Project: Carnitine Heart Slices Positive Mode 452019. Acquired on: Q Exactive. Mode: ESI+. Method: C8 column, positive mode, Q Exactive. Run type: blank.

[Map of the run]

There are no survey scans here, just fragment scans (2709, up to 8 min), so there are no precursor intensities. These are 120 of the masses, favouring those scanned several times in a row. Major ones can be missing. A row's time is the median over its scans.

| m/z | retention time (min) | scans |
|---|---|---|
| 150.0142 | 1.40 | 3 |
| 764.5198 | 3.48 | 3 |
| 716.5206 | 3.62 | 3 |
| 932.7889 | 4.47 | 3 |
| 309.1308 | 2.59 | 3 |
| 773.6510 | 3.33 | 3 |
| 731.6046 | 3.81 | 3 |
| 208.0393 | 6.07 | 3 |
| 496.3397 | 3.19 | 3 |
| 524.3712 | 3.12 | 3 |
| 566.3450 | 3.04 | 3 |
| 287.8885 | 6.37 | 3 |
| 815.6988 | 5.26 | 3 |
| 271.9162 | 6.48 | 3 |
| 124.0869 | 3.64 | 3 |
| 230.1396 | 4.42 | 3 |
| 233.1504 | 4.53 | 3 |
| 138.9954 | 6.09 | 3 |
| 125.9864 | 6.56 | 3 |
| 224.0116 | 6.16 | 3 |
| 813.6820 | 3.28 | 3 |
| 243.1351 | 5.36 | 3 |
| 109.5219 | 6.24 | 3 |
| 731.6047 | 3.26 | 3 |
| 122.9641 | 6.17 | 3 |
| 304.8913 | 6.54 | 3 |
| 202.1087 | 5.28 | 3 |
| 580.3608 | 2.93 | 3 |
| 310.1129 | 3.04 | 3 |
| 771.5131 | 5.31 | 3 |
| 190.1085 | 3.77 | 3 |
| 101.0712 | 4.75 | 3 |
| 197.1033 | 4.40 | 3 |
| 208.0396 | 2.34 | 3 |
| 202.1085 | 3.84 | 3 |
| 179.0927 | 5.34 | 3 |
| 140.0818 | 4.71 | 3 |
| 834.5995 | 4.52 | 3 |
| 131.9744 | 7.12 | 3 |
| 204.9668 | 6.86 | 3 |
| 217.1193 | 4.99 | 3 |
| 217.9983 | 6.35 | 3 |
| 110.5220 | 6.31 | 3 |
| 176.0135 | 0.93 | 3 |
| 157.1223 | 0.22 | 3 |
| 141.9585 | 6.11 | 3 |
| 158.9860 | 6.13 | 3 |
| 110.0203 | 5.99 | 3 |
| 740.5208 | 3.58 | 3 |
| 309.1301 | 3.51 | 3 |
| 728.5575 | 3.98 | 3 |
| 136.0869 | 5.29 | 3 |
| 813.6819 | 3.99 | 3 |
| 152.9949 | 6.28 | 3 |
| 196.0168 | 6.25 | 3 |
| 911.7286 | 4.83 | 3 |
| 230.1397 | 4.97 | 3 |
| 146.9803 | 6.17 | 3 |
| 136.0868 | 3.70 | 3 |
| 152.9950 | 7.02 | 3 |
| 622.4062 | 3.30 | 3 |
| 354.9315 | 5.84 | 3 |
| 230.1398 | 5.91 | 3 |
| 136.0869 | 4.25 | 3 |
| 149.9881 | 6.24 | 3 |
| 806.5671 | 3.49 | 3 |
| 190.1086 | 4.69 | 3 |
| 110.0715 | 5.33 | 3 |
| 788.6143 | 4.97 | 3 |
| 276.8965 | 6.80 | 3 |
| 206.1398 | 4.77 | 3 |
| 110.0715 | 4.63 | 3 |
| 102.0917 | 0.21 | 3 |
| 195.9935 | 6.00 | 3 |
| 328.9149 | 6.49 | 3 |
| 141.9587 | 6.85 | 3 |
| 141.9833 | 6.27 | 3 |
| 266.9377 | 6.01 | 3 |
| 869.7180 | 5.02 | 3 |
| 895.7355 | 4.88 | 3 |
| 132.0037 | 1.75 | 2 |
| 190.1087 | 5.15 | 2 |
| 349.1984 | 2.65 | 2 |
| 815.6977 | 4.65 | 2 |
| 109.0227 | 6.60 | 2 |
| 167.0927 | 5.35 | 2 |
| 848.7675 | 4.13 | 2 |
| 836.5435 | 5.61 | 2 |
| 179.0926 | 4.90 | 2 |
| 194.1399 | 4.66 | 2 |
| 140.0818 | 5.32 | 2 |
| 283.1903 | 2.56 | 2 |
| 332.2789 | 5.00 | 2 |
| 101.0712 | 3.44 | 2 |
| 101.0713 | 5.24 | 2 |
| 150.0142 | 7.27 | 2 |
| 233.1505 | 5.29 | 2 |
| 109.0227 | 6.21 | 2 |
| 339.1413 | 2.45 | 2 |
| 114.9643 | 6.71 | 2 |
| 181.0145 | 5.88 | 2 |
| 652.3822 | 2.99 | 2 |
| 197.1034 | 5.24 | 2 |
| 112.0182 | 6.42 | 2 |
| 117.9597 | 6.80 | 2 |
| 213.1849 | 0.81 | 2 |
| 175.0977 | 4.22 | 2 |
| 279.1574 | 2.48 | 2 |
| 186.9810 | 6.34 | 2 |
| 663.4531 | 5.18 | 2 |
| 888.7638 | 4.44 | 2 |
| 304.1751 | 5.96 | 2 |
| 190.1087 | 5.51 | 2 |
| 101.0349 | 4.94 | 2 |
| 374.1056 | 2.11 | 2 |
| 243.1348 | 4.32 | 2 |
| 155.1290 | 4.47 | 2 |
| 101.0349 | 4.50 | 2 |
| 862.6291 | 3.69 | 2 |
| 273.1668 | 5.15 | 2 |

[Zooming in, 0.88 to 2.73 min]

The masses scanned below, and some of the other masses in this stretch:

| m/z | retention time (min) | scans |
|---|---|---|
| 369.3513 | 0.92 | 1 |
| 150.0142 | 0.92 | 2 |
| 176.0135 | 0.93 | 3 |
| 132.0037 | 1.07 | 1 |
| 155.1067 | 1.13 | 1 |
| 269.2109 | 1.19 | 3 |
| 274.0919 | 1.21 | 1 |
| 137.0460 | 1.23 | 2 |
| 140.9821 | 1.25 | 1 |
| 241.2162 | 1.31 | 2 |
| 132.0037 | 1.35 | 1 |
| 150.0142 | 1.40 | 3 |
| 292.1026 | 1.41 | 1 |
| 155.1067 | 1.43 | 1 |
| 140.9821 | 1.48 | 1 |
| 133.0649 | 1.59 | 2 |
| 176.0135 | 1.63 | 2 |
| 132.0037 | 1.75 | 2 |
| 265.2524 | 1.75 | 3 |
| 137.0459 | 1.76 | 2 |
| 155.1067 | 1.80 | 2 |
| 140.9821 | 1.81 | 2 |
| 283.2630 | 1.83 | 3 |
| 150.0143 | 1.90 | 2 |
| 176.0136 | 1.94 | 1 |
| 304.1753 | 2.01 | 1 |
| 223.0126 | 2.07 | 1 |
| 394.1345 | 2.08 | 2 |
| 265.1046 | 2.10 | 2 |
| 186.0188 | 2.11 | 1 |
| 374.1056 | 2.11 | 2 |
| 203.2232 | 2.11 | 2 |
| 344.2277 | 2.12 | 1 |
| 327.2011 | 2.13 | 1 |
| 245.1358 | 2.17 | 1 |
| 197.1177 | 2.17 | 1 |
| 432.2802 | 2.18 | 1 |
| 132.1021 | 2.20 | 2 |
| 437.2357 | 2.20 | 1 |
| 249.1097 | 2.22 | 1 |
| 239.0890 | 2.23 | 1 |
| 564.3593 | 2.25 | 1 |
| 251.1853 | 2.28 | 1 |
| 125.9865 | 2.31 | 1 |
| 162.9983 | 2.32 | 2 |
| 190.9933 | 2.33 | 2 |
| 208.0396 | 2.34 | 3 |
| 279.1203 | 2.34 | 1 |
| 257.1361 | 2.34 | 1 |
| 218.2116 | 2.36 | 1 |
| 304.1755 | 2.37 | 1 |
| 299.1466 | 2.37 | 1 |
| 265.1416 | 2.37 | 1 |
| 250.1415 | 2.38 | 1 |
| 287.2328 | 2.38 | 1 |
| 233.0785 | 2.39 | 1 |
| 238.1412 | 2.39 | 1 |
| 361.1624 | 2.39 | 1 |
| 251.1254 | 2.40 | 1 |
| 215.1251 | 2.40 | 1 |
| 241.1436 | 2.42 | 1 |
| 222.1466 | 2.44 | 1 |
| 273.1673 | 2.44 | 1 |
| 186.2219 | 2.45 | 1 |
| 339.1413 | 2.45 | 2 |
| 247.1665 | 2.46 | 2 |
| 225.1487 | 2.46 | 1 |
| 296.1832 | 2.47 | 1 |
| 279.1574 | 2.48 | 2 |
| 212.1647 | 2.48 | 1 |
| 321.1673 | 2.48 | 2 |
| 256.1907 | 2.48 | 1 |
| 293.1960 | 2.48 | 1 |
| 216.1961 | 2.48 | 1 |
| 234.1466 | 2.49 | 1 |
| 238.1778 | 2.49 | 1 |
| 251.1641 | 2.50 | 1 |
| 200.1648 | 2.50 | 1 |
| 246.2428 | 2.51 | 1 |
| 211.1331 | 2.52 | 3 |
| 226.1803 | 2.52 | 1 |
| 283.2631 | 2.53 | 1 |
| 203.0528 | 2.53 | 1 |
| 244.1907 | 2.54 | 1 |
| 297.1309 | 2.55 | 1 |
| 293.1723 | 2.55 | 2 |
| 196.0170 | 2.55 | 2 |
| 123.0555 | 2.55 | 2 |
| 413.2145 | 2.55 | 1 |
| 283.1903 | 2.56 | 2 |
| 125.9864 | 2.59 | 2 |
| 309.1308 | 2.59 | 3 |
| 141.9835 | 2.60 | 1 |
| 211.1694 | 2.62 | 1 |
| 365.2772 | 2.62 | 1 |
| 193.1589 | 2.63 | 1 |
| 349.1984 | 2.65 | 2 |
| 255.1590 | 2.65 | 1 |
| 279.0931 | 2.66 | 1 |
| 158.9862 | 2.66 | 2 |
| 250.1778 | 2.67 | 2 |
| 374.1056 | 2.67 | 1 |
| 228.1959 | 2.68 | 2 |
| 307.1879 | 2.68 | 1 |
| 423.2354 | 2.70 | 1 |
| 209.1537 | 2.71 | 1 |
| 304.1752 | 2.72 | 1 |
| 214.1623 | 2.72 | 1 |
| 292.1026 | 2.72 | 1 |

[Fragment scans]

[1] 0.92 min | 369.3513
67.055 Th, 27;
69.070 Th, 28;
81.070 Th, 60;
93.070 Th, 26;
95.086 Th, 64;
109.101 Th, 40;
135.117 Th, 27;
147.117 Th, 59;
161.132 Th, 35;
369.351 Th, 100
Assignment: The ion is C27H45+. Class: Steroids and steroid derivatives.
Assigned peaks:
m/z 369.351 C27H45+ precursor
m/z 161.132 C12H17+
m/z 147.117 C11H15+
m/z 135.117 C10H15+
m/z 109.101 C8H13+
m/z 95.086 C7H11+
m/z 93.070 C7H9+
m/z 81.070 C6H9+
m/z 69.070 C5H9+
m/z 67.055 C5H7+

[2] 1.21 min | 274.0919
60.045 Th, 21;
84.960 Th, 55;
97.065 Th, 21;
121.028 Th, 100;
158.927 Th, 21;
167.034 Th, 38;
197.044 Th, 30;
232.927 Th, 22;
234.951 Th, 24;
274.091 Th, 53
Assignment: The ion is C11H16NO7+. Possibly formed in the source.
Assigned peaks:
m/z 274.091 C11H16NO7+ precursor
m/z 167.034 C8H7O4+ loss of C3H9NO3
m/z 121.028 C7H5O2+ loss of C4H11NO5
m/z 97.065 C6H9O+ loss of C5H7NO6
m/z 60.045 C2H6NO+

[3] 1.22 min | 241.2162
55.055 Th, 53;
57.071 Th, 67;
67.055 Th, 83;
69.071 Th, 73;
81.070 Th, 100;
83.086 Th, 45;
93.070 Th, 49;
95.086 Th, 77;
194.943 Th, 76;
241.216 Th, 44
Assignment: The ion is C15H29O2+.
Assigned peaks:
m/z 241.216 C15H29O2+ precursor
m/z 95.086 C7H11+ loss of C8H18O2
m/z 93.070 C7H9+
m/z 83.086 C6H11+ loss of C9H18O2
m/z 81.070 C6H9+ loss of C9H20O2
m/z 69.071 C5H9+ loss of C10H20O2
m/z 67.055 C5H7+ loss of C10H22O2
m/z 57.071 C4H9+ loss of C11H20O2
m/z 55.055 C4H7+ loss of C11H22O2

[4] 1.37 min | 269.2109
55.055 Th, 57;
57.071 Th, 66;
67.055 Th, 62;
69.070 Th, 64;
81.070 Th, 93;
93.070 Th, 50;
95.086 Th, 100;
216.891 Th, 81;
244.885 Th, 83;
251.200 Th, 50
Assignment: The ion is C16H29O3+.
Assigned peaks:
m/z 251.200 C16H27O2+ loss of H2O
m/z 95.086 C7H11+ loss of C9H18O3
m/z 93.070 C7H9+ loss of C9H20O3
m/z 81.070 C6H9+ loss of C10H20O3
m/z 69.070 C5H9+
m/z 67.055 C5H7+
m/z 57.071 C4H9+
m/z 55.055 C4H7+

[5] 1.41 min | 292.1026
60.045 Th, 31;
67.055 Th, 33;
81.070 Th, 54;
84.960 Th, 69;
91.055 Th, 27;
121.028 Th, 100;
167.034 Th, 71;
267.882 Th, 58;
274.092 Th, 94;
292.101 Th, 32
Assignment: The ion is C11H18NO8+.
Assigned peaks:
m/z 292.101 C11H18NO8+ precursor
m/z 274.092 C11H16NO7+ loss of H2O
m/z 167.034 C8H7O4+
m/z 121.028 C7H5O2+
m/z 91.055 C7H7+
m/z 81.070 C6H9+
m/z 67.055 C5H7+
m/z 60.045 C2H6NO+

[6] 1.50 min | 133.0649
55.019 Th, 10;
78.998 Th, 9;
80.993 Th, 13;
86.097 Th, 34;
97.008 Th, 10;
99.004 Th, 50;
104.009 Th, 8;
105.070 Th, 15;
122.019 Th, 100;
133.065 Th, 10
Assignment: Neutral losses: CO to 105.070. Fragments with one fitting formula: 105.070 C8H9+, 86.097 C5H12N+, 55.019 C3H3O+. Formula: undetermined. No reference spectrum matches.

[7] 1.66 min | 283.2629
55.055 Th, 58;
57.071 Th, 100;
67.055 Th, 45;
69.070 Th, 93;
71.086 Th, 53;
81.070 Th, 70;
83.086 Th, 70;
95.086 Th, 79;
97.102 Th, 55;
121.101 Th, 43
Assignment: C18H34O2, seen as [M+H]+: FA 18:1. (fatty acid).
Assigned peaks:
m/z 121.101 C9H13+
m/z 97.102 C7H13+ loss of C11H22O2
m/z 95.086 C7H11+ loss of C11H24O2
m/z 83.086 C6H11+
m/z 81.070 C6H9+
m/z 71.086 C5H11+
m/z 69.070 C5H9+
m/z 67.055 C5H7+
m/z 57.071 C4H9+
m/z 55.055 C4H7+

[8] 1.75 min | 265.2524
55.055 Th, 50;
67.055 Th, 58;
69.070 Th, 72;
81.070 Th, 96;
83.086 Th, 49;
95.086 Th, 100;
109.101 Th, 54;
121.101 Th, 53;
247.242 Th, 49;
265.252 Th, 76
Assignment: The ion is C18H33O+. Class: Fatty Acyls.
Assigned peaks:
m/z 265.252 C18H33O+ precursor
m/z 247.242 C18H31+ loss of H2O
m/z 121.101 C9H13+ loss of C9H20O
m/z 109.101 C8H13+ loss of C10H20O
m/z 95.086 C7H11+ loss of C11H22O
m/z 83.086 C6H11+ loss of C12H22O
m/z 81.070 C6H9+ loss of C12H24O
m/z 69.070 C5H9+ loss of C13H24O
m/z 67.055 C5H7+ loss of C13H26O
m/z 55.055 C4H7+

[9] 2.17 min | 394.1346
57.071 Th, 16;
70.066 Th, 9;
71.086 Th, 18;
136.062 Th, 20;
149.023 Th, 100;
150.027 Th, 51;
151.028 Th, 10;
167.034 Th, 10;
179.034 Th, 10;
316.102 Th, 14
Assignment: The ion is C15H24NO11+.
Assigned peaks:
m/z 179.034 C9H7O4+
m/z 167.034 C8H7O4+
m/z 149.023 C8H5O3+
m/z 71.086 C5H11+
m/z 70.066 C4H8N+
m/z 57.071 C4H9+

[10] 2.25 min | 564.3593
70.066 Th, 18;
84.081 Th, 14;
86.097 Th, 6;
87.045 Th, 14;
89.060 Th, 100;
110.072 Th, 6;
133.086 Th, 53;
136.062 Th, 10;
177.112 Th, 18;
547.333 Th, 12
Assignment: The ion is C24H54NO13+. Class: Organooxygen compounds.
Assigned peaks:
m/z 547.333 C24H51O13+ loss of NH3
m/z 177.112 C8H17O4+
m/z 133.086 C6H13O3+
m/z 89.060 C4H9O2+
m/z 87.045 C4H7O2+

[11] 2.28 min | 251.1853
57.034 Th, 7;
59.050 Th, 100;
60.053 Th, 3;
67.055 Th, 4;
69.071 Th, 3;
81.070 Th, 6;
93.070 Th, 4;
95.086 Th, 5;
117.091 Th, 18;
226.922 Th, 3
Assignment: Likely formula C12H26O5 ([M+H]+, ion C12H27O5+). Class: Organooxygen compounds.
Assigned peaks:
m/z 117.091 C6H13O2+ loss of C6H14O3
m/z 95.086 C7H11+
m/z 81.070 C6H9+
m/z 67.055 C5H7+
m/z 59.050 C3H7O+ loss of C9H20O4
m/z 57.034 C3H5O+
Candidates for C12H26O5 [M+H]+, with the chance of each:
Tetrapropylene glycol, CC(O)COC(C)COC(C)COC(C)CO (0.48)
CC(O)COCC(C)OC(C)COCC(C)O (0.05)
1-[2-[2-(2-hydroxypropoxy)propoxy]propoxy]propan-2-ol, CC(O)COCC(C)OCC(C)OCC(C)O (0.04)
CC(O)COC(C)COCC(C)OCC(C)O (0.04)
none of these (0.39)

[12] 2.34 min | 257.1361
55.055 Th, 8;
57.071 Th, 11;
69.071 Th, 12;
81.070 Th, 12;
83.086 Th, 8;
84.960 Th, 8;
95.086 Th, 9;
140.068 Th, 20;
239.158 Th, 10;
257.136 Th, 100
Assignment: Fragments with one fitting formula: 95.086 C7H11+, 83.086 C6H11+, 81.070 C6H9+, 69.071 C5H9+, 57.071 C4H9+, 55.055 C4H7+. Formula: undetermined. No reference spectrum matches.

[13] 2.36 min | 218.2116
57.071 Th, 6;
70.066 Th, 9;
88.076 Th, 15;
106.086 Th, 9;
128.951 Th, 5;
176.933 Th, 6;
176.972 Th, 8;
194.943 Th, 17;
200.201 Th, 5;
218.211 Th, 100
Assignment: The ion is C12H28NO2+.

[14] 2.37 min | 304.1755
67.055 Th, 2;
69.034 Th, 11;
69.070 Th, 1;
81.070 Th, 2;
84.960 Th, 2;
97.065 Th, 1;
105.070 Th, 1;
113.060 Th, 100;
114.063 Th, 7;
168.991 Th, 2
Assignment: Likely C=C(C)C(=O)OCCOCCOCCOC(=O)C(=C)C (C14H22O6, [M+NH4]+). Class: Carboxylic acids and derivatives.
Assigned peaks:
m/z 113.060 C6H9O2+ (*CCOC(=O)C(=C)C)
m/z 69.034 C4H5O+ (*C(=O)C(=C)C)
Candidates for C14H22O6 [M+NH4]+, with the chance of each:
C=C(C)C(=O)OCCOCCOCCOC(=O)C(=C)C (0.73)
none of these (0.27)

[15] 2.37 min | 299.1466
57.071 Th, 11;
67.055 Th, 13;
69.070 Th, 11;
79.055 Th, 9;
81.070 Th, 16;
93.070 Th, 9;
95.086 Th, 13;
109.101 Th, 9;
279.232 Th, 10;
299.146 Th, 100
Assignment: Fragments with one fitting formula: 109.101 C8H13+, 95.086 C7H11+, 93.070 C7H9+, 81.070 C6H9+, 79.055 C6H7+, 69.070 C5H9+, 67.055 C5H7+, 57.071 C4H9+. Tentative formulas, best first: C19H23OS+, score 0.18. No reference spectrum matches.

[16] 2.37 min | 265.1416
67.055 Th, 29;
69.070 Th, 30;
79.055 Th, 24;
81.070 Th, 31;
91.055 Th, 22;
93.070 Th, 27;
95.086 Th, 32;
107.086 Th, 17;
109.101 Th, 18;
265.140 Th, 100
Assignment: Fragments with one fitting formula: 109.101 C8H13+, 107.086 C8H11+, 95.086 C7H11+, 93.070 C7H9+, 81.070 C6H9+, 79.055 C6H7+, 69.070 C5H9+, 67.055 C5H7+. Tentative formulas, best first: C13H22NaO4+, score 0.09. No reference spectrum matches.

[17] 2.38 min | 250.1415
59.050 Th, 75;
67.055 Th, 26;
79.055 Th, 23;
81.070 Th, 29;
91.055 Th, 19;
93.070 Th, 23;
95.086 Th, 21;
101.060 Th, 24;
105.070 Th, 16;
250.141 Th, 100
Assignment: Fragments with one fitting formula: 101.060 C5H9O2+, 95.086 C7H11+, 93.070 C7H9+, 81.070 C6H9+, 79.055 C6H7+, 67.055 C5H7+, 59.050 C3H7O+. Formula: undetermined. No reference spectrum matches.

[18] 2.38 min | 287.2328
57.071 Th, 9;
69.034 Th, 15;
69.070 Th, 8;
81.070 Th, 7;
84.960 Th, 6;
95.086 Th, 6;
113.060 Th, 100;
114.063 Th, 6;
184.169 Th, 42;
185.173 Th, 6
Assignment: Best ion formula, uncertain: C15H31N2O3+.
Assigned peaks:
m/z 184.169 C11H22NO+ loss of C4H9NO2
m/z 113.060 C6H9O2+ loss of C9H22N2O
m/z 95.086 C7H11+ loss of C8H20N2O3
m/z 81.070 C6H9+
m/z 69.070 C5H9+
m/z 69.034 C4H5O+
m/z 57.071 C4H9+

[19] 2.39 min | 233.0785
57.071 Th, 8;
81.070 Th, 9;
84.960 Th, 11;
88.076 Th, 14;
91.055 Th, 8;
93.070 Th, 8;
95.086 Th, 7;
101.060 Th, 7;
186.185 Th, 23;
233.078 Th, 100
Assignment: Best ion formula, uncertain: C11H14NaO4+.
Assigned peaks:
m/z 233.078 C11H14NaO4+ precursor
m/z 101.060 C5H9O2+ loss of C6H5NaO2
m/z 95.086 C7H11+ loss of C4H3NaO4
m/z 93.070 C7H9+ loss of C4H5NaO4
m/z 91.055 C7H7+ loss of C4H7NaO4
m/z 81.070 C6H9+ loss of C5H5NaO4
m/z 57.071 C4H9+ loss of C7H5NaO4
Candidates for C11H14O4 [M+Na]+, with the chance of each:
Dimethyl carbate, COC(=O)C1C2C=CC(C2)C1C(=O)OC (0.25)
none of these (0.75)

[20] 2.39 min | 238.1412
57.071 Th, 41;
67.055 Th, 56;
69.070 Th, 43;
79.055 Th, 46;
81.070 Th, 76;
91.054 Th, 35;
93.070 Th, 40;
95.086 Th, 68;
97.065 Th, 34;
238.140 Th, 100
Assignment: Fragments with one fitting formula: 97.065 C6H9O+, 95.086 C7H11+, 81.070 C6H9+, 69.070 C5H9+, 67.055 C5H7+, 57.071 C4H9+. Formula: undetermined. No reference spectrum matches.

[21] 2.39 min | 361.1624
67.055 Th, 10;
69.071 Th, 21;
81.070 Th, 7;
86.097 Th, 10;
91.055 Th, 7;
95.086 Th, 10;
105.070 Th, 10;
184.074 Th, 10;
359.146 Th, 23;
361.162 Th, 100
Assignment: Fragments with one fitting formula: 105.070 C8H9+, 95.086 C7H11+, 91.055 C7H7+, 86.097 C5H12N+, 81.070 C6H9+, 69.071 C5H9+, 67.055 C5H7+. Formula: undetermined. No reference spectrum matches.

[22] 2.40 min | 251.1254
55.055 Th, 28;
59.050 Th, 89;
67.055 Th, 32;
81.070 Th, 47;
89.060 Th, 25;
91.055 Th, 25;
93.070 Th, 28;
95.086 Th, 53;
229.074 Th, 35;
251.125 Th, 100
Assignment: Likely formula C12H20O4 ([M+Na]+, ion C12H20NaO4+). Another ion of the same compound would help confirm this.
Assigned peaks:
m/z 251.125 C12H20NaO4+ precursor
m/z 95.086 C7H11+ loss of C5H9NaO4
m/z 93.070 C7H9+ loss of C5H11NaO4
m/z 91.055 C7H7+
m/z 89.060 C4H9O2+ loss of C8H11NaO2
m/z 81.070 C6H9+ loss of C6H11NaO4
m/z 67.055 C5H7+ loss of C7H13NaO4
m/z 59.050 C3H7O+ loss of C9H13NaO3
m/z 55.055 C4H7+ loss of C8H13NaO4

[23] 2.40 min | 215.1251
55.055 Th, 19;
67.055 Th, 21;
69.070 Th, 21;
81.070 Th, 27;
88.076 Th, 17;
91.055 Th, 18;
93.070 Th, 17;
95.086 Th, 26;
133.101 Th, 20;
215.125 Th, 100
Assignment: Best ion formula, uncertain: C9H20NaO4+. This spectrum alone may not be enough to confirm it.
Assigned peaks:
m/z 215.125 C9H20NaO4+ precursor
m/z 95.086 C7H11+
m/z 93.070 C7H9+
m/z 91.055 C7H7+
m/z 81.070 C6H9+
m/z 69.070 C5H9+
m/z 67.055 C5H7+
m/z 55.055 C4H7+

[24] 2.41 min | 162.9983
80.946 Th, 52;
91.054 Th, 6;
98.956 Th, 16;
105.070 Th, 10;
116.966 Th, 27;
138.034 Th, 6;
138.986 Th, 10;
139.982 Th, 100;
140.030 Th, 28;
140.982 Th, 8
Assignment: Reads as inorganic or metal-containing ion. This scan alone may not settle the call.

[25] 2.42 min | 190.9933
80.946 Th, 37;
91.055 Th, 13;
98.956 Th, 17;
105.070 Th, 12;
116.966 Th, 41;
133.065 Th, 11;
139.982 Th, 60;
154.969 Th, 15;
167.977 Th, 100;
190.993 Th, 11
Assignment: Reads as inorganic or metal-containing ion.

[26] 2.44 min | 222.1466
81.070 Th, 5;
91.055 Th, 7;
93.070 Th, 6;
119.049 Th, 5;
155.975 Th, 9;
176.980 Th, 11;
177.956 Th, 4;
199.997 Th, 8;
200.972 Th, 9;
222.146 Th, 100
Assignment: The ion is C11H21NNaO2+. Another ion of the same compound would help confirm this.

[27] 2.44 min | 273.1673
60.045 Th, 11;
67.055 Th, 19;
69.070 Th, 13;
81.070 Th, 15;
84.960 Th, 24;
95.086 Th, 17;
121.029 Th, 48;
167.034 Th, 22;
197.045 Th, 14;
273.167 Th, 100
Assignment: Best ion formula, uncertain: C12H26NaO5+. Another ion of the same compound would help confirm this.

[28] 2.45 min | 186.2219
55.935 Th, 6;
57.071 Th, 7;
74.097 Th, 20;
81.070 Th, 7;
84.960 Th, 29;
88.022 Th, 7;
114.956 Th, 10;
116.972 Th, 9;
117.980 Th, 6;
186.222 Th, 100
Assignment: Best ion formula, uncertain: C12H28N+.

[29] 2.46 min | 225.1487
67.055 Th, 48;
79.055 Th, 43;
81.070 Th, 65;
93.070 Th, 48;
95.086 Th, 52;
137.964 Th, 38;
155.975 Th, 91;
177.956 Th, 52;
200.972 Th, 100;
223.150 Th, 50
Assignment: Best ion formula, uncertain: C13H21O3+.
Assigned peaks:
m/z 95.086 C7H11+ loss of C6H10O3
m/z 93.070 C7H9+ loss of C6H12O3
m/z 81.070 C6H9+ loss of C7H12O3
m/z 79.055 C6H7+ loss of C7H14O3
m/z 67.055 C5H7+ loss of C8H14O3

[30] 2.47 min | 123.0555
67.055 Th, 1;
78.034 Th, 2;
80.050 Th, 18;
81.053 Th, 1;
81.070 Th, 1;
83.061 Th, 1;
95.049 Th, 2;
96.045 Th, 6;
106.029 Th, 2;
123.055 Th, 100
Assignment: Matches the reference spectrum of Nicotinamide. Formula C6H6N2O, ion [M+H]+, structure NC(=O)c1cccnc1. The isomer Isonicotinamide (NC(=O)c1ccncc1) fits about as well. Belongs to Pyridines and derivatives.
Assigned peaks:
m/z 123.055 C6H7N2O+ precursor
m/z 106.029 C6H4NO+ loss of NH3
m/z 96.045 C5H6NO+ loss of HCN
m/z 80.050 C5H6N+ loss of HNCO
m/z 78.034 C5H4N+ loss of CH3NO

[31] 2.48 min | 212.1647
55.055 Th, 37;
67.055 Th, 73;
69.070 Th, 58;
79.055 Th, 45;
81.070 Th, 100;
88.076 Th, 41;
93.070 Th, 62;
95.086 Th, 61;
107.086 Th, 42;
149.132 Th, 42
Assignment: The ion is C12H22NO2+.
Assigned peaks:
m/z 149.132 C11H17+ loss of CH5NO2
m/z 107.086 C8H11+ loss of C4H11NO2
m/z 95.086 C7H11+ loss of C5H11NO2
m/z 93.070 C7H9+ loss of C5H13NO2
m/z 81.070 C6H9+ loss of C6H13NO2
m/z 79.055 C6H7+ loss of C6H15NO2
m/z 69.070 C5H9+ loss of C7H13NO2
m/z 67.055 C5H7+ loss of C7H15NO2
m/z 55.055 C4H7+ loss of C8H15NO2

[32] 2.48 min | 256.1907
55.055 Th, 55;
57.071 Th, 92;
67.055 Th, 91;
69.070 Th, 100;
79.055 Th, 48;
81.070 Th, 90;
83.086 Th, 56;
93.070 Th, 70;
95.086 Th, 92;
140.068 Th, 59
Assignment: The ion is C14H26NO3+.
Assigned peaks:
m/z 95.086 C7H11+ loss of C7H15NO3
m/z 93.070 C7H9+ loss of C7H17NO3
m/z 83.086 C6H11+ loss of C8H15NO3
m/z 81.070 C6H9+ loss of C8H17NO3
m/z 79.055 C6H7+ loss of C8H19NO3
m/z 69.070 C5H9+ loss of C9H17NO3
m/z 67.055 C5H7+ loss of C9H19NO3
m/z 57.071 C4H9+ loss of C10H17NO3
m/z 55.055 C4H7+

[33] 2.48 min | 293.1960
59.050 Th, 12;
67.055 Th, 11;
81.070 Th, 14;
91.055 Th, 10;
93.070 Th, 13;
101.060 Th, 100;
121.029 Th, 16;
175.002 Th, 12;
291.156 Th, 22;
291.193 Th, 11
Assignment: Likely formula C14H28O6 ([M+H]+, ion C14H29O6+).
Assigned peaks:
m/z 121.029 C7H5O2+
m/z 101.060 C5H9O2+ loss of C9H20O4
m/z 93.070 C7H9+
m/z 91.055 C7H7+
m/z 81.070 C6H9+
m/z 67.055 C5H7+
m/z 59.050 C3H7O+
Candidates for C14H28O6 [M+H]+, with the chance of each:
Octyl beta-D-glucopyranoside, CCCCCCCCOC1OC(CO)C(O)C(O)C1O (0.08)
COCC1(C)OC(C)(COC)C(C)(O)C(C)(O)C1(C)O (0.04)
none of these (0.88)

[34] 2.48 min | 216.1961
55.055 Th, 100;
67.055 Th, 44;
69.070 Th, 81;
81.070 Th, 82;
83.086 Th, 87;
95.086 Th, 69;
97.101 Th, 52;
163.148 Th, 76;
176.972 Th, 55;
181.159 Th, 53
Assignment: The ion is C12H26NO2+.
Assigned peaks:
m/z 181.159 C12H21O+ loss of H2O + NH3
m/z 163.148 C12H19+ loss of 2 H2O + NH3
m/z 97.101 C7H13+ loss of C5H13NO2
m/z 95.086 C7H11+
m/z 83.086 C6H11+ loss of C6H15NO2
m/z 81.070 C6H9+
m/z 69.070 C5H9+ loss of C7H17NO2
m/z 67.055 C5H7+
m/z 55.055 C4H7+ loss of C8H19NO2

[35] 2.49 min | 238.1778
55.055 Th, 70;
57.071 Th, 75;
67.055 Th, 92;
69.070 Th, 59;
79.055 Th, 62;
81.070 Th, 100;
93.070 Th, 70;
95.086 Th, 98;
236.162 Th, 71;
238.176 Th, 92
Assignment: Fragments with one fitting formula: 69.070 C5H9+, 57.071 C4H9+, 55.055 C4H7+. Formula: undetermined. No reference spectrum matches.

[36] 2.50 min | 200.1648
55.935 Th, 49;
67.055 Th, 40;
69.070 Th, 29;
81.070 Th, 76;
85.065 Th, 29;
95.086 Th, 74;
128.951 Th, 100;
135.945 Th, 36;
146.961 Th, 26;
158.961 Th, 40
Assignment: The ion is C11H22NO2+.
Assigned peaks:
m/z 95.086 C7H11+ loss of C4H11NO2
m/z 85.065 C5H9O+ loss of C6H13NO
m/z 81.070 C6H9+ loss of C5H13NO2
m/z 69.070 C5H9+ loss of C6H13NO2
m/z 67.055 C5H7+ loss of C6H15NO2

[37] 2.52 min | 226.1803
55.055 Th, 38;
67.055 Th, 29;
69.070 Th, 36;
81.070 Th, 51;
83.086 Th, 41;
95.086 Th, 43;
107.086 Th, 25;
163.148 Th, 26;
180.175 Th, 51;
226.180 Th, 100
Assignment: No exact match. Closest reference: FA 13:1;O2 ([M+H-H2O]+ 227.1642), shifted by -0.9840 (+HN -O). That gives C13H24NO2+. Suggests O replaced by NH (such as acid to amide). The link is tentative.
Assigned peaks:
m/z 226.180 C13H24NO2+ precursor
m/z 180.175 C12H22N+ loss of CH2O2
m/z 163.148 C12H19+ loss of CH5NO2
m/z 107.086 C8H11+ loss of C5H13NO2
m/z 95.086 C7H11+ loss of C6H13NO2
m/z 83.086 C6H11+ loss of C7H13NO2
m/z 81.070 C6H9+ loss of C7H15NO2
m/z 69.070 C5H9+ loss of C8H15NO2
m/z 67.055 C5H7+ loss of C8H17NO2
m/z 55.055 C4H7+ loss of C9H17NO2

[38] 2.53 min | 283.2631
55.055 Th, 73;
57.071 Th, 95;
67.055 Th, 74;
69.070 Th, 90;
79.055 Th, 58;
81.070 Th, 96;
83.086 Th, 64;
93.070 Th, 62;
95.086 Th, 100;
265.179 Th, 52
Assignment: Level 3: C18H34O2 | [M+H]+ | FA 18:1 or isomer. Class: fatty acid.
Assigned peaks:
m/z 95.086 C7H11+ loss of C11H24O2
m/z 93.070 C7H9+
m/z 83.086 C6H11+
m/z 81.070 C6H9+
m/z 79.055 C6H7+
m/z 69.070 C5H9+
m/z 67.055 C5H7+
m/z 57.071 C4H9+
m/z 55.055 C4H7+

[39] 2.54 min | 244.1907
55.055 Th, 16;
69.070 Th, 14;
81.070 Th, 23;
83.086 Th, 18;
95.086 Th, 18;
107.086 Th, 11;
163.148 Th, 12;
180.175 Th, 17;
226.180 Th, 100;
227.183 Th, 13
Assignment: Likely formula C13H25NO3 ([M+H]+, ion C13H26NO3+). Class: Fatty Acyls.
Assigned peaks:
m/z 226.180 C13H24NO2+ loss of H2O
m/z 180.175 C12H22N+ loss of CH2O2 + H2O
m/z 163.148 C12H19+
m/z 107.086 C8H11+
m/z 95.086 C7H11+ loss of C6H15NO3
m/z 83.086 C6H11+ loss of C7H15NO3
m/z 81.070 C6H9+ loss of C7H17NO3
m/z 69.070 C5H9+ loss of C8H17NO3
m/z 55.055 C4H7+ loss of C9H19NO3
Candidates for C13H25NO3 [M+H]+, with the chance of each:
13-amino-13-oxotridecanoic acid, NC(=O)CCCCCCCCCCCC(=O)O (in silico) (0.21)
none of these (0.79)

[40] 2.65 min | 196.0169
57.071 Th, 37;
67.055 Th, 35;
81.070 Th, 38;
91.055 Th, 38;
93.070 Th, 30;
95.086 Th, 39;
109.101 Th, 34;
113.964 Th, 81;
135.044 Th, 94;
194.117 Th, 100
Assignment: Fragments with one fitting formula: 91.055 C7H7+. Formula: undetermined. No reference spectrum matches.

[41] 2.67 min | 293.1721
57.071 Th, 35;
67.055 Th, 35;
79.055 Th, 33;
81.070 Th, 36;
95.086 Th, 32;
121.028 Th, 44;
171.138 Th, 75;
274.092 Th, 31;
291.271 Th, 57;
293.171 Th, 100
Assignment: Best ion formula, uncertain: C15H26NaO4+. This spectrum alone may not be enough to confirm it.
Assigned peaks:
m/z 293.171 C15H26NaO4+ precursor
m/z 171.138 C10H19O2+ loss of C5H7NaO2
m/z 121.028 C7H5O2+
m/z 95.086 C7H11+ loss of C8H15NaO4
m/z 81.070 C6H9+
m/z 79.055 C6H7+
m/z 67.055 C5H7+
m/z 57.071 C4H9+

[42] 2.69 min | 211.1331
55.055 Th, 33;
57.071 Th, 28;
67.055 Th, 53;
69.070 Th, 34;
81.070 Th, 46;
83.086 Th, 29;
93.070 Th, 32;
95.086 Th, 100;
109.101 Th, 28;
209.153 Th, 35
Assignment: Likely formula C12H18O3 ([M+H]+, ion C12H19O3+).
Assigned peaks:
m/z 109.101 C8H13+ loss of C4H6O3
m/z 95.086 C7H11+ loss of C5H8O3
m/z 93.070 C7H9+ loss of C5H10O3
m/z 83.086 C6H11+ loss of C6H8O3
m/z 81.070 C6H9+ loss of C6H10O3
m/z 69.070 C5H9+ loss of C7H10O3
m/z 67.055 C5H7+ loss of C7H12O3
m/z 57.071 C4H9+ loss of C8H10O3
m/z 55.055 C4H7+ loss of C8H12O3
Candidates for C12H18O3 [M+H]+, with the chance of each:
2-furan-octanoic acid, O=C(O)CCCCCCCc1ccco1 (0.10)
none of these (0.90)

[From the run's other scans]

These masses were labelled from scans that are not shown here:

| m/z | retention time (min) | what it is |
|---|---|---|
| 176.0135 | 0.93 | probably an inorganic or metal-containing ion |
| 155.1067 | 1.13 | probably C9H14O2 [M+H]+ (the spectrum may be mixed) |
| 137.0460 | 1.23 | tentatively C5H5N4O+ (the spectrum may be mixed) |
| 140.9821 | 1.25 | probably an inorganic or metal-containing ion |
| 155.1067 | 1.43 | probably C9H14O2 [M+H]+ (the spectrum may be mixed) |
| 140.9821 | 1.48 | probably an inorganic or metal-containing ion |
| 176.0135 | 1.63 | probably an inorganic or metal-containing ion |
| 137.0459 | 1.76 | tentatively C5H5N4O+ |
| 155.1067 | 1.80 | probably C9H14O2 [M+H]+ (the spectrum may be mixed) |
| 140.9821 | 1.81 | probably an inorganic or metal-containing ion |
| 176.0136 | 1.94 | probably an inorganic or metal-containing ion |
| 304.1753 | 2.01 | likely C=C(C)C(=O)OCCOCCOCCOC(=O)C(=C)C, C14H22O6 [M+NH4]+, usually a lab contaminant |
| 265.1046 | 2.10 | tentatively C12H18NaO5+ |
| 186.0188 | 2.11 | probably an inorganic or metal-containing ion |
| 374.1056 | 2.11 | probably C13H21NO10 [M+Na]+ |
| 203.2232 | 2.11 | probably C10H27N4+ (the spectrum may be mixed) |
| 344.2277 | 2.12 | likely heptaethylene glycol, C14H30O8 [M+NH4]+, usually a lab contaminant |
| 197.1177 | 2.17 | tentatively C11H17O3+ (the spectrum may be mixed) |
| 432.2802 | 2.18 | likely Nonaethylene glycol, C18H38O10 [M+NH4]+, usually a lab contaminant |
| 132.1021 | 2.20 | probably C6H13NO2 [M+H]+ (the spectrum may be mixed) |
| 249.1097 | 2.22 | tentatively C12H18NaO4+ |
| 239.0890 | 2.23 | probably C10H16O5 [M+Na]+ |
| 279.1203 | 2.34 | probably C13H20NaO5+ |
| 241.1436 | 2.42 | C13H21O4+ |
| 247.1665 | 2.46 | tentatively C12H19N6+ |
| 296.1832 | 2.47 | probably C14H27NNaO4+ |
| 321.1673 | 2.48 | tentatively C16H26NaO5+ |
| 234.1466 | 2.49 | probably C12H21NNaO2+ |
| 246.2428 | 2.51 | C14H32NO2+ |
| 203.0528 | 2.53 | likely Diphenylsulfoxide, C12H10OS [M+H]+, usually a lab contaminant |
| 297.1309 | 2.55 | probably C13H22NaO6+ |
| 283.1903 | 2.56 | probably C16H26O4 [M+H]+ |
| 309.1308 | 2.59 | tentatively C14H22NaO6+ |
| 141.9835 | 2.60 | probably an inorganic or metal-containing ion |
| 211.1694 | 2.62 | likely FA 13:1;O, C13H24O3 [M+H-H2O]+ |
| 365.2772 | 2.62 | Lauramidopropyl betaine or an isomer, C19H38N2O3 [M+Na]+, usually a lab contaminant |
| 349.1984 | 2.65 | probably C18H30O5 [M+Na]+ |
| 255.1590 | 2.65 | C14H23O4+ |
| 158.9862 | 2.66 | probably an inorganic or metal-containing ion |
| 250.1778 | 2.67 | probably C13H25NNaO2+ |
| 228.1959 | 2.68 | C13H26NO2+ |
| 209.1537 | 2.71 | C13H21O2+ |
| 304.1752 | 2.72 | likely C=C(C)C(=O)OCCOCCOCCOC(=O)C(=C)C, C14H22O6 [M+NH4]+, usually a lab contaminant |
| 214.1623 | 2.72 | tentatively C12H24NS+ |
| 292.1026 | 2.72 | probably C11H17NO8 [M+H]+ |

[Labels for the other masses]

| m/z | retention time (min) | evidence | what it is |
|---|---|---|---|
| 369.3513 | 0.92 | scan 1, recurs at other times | C27H45+ (perhaps background, or a peak's tail) |
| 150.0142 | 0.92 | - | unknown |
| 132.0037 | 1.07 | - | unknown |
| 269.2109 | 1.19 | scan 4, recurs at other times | C16H29O3+ (perhaps background, or a peak's tail) |
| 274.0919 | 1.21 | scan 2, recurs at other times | C11H16NO7+ (perhaps background, or a peak's tail) |
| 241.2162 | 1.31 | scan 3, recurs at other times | C15H29O2+ (perhaps background, or a peak's tail) |
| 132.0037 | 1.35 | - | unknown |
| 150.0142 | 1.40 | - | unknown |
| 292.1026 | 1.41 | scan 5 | C11H18NO8+ |
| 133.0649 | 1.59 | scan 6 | unknown |
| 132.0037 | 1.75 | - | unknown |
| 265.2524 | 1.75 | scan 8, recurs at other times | C18H33O+ (perhaps background, or a peak's tail) |
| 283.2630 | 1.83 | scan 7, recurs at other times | putatively FA 18:1, C18H34O2 [M+H]+ (perhaps background, or a peak's tail) |
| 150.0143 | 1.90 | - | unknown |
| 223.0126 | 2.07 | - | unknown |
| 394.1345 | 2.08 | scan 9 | C15H24NO11+ |
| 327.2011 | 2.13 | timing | probably [M+H]+ of the molecule that gives 344.2277 (likely heptaethylene glycol), usually a lab contaminant |
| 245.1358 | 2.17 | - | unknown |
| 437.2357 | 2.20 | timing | probably [M+Na]+ of the molecule that gives 432.2802 (likely Nonaethylene glycol), usually a lab contaminant |
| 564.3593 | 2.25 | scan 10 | C24H54NO13+ |
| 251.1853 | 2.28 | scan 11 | probably C12H26O5 [M+H]+ |
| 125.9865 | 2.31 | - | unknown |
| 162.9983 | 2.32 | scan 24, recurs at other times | probably an inorganic or metal-containing ion (perhaps background, or a peak's tail) |
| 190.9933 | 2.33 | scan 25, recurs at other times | probably an inorganic or metal-containing ion (perhaps background, or a peak's tail) |
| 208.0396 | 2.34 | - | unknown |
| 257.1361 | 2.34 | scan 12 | unknown |
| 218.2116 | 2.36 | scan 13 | probably C12H28NO2+ |
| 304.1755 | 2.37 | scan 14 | likely C=C(C)C(=O)OCCOCCOCCOC(=O)C(=C)C, C14H22O6 [M+NH4]+, usually a lab contaminant |
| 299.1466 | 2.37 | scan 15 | unknown |
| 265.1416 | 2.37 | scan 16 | unknown |
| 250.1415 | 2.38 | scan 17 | unknown |
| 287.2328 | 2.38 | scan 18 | tentatively C15H31N2O3+ |
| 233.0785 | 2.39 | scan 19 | tentatively C11H14NaO4+ |
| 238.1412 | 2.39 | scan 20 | unknown |
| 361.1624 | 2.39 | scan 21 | unknown |
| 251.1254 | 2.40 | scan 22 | probably C12H20O4 [M+Na]+ |
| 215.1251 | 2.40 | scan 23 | tentatively C9H20NaO4+ |
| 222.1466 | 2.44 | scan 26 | probably C11H21NNaO2+ |
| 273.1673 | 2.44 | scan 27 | tentatively C12H26NaO5+ |
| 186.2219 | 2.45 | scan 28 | tentatively C12H28N+ |
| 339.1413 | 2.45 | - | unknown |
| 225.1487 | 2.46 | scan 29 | tentatively C13H21O3+ |
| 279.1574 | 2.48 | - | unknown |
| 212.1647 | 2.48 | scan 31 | C12H22NO2+ |
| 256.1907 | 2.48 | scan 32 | C14H26NO3+ |
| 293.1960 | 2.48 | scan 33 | probably C14H28O6 [M+H]+ |
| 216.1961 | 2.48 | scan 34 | C12H26NO2+ |
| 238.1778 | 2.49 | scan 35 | unknown |
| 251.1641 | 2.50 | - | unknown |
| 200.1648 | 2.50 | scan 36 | C11H22NO2+ |
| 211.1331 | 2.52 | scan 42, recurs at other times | probably C12H18O3 [M+H]+ (perhaps background, or a peak's tail) |
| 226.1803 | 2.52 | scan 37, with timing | probably [M+H-H2O]+ of the molecule that gives 244.1907 (C13H25NO3) |
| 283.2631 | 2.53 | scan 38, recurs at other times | tentatively FA 18:1 or an isomer, C18H34O2 [M+H]+ (perhaps background, or a peak's tail) |
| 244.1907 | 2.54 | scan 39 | probably C13H25NO3 [M+H]+ |
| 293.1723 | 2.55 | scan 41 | tentatively C15H26NaO4+ |
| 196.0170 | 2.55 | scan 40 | unknown |
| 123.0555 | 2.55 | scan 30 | putatively Nicotinamide or an isomer, C6H6N2O [M+H]+ |
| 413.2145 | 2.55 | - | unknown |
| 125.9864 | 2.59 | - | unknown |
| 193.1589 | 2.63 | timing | probably [M+H-2H2O]+ of the molecule that gives 211.1694 (likely FA 13:1;O) |
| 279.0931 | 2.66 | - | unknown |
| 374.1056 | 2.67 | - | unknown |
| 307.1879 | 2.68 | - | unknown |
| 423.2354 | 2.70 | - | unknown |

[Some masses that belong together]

- At 2.12 min, 2 masses probably come from one molecule, likely heptaethylene glycol (C14H30O8), usually a lab contaminant: 344.2277 [M+NH4]+ and 327.2011 [M+H]+.
- At 2.18 min, 2 masses probably come from one molecule, likely Nonaethylene glycol (C18H38O10), usually a lab contaminant: 432.2802 [M+NH4]+ and 437.2357 [M+Na]+.
- At 2.54 min, 2 masses probably come from one molecule, C13H25NO3: 244.1907 [M+H]+ and 226.1803 [M+H-H2O]+.
- At 2.62 min, 2 masses probably come from one molecule, likely FA 13:1;O (C13H24O3): 211.1694 [M+H-H2O]+ and 193.1589 [M+H-2H2O]+.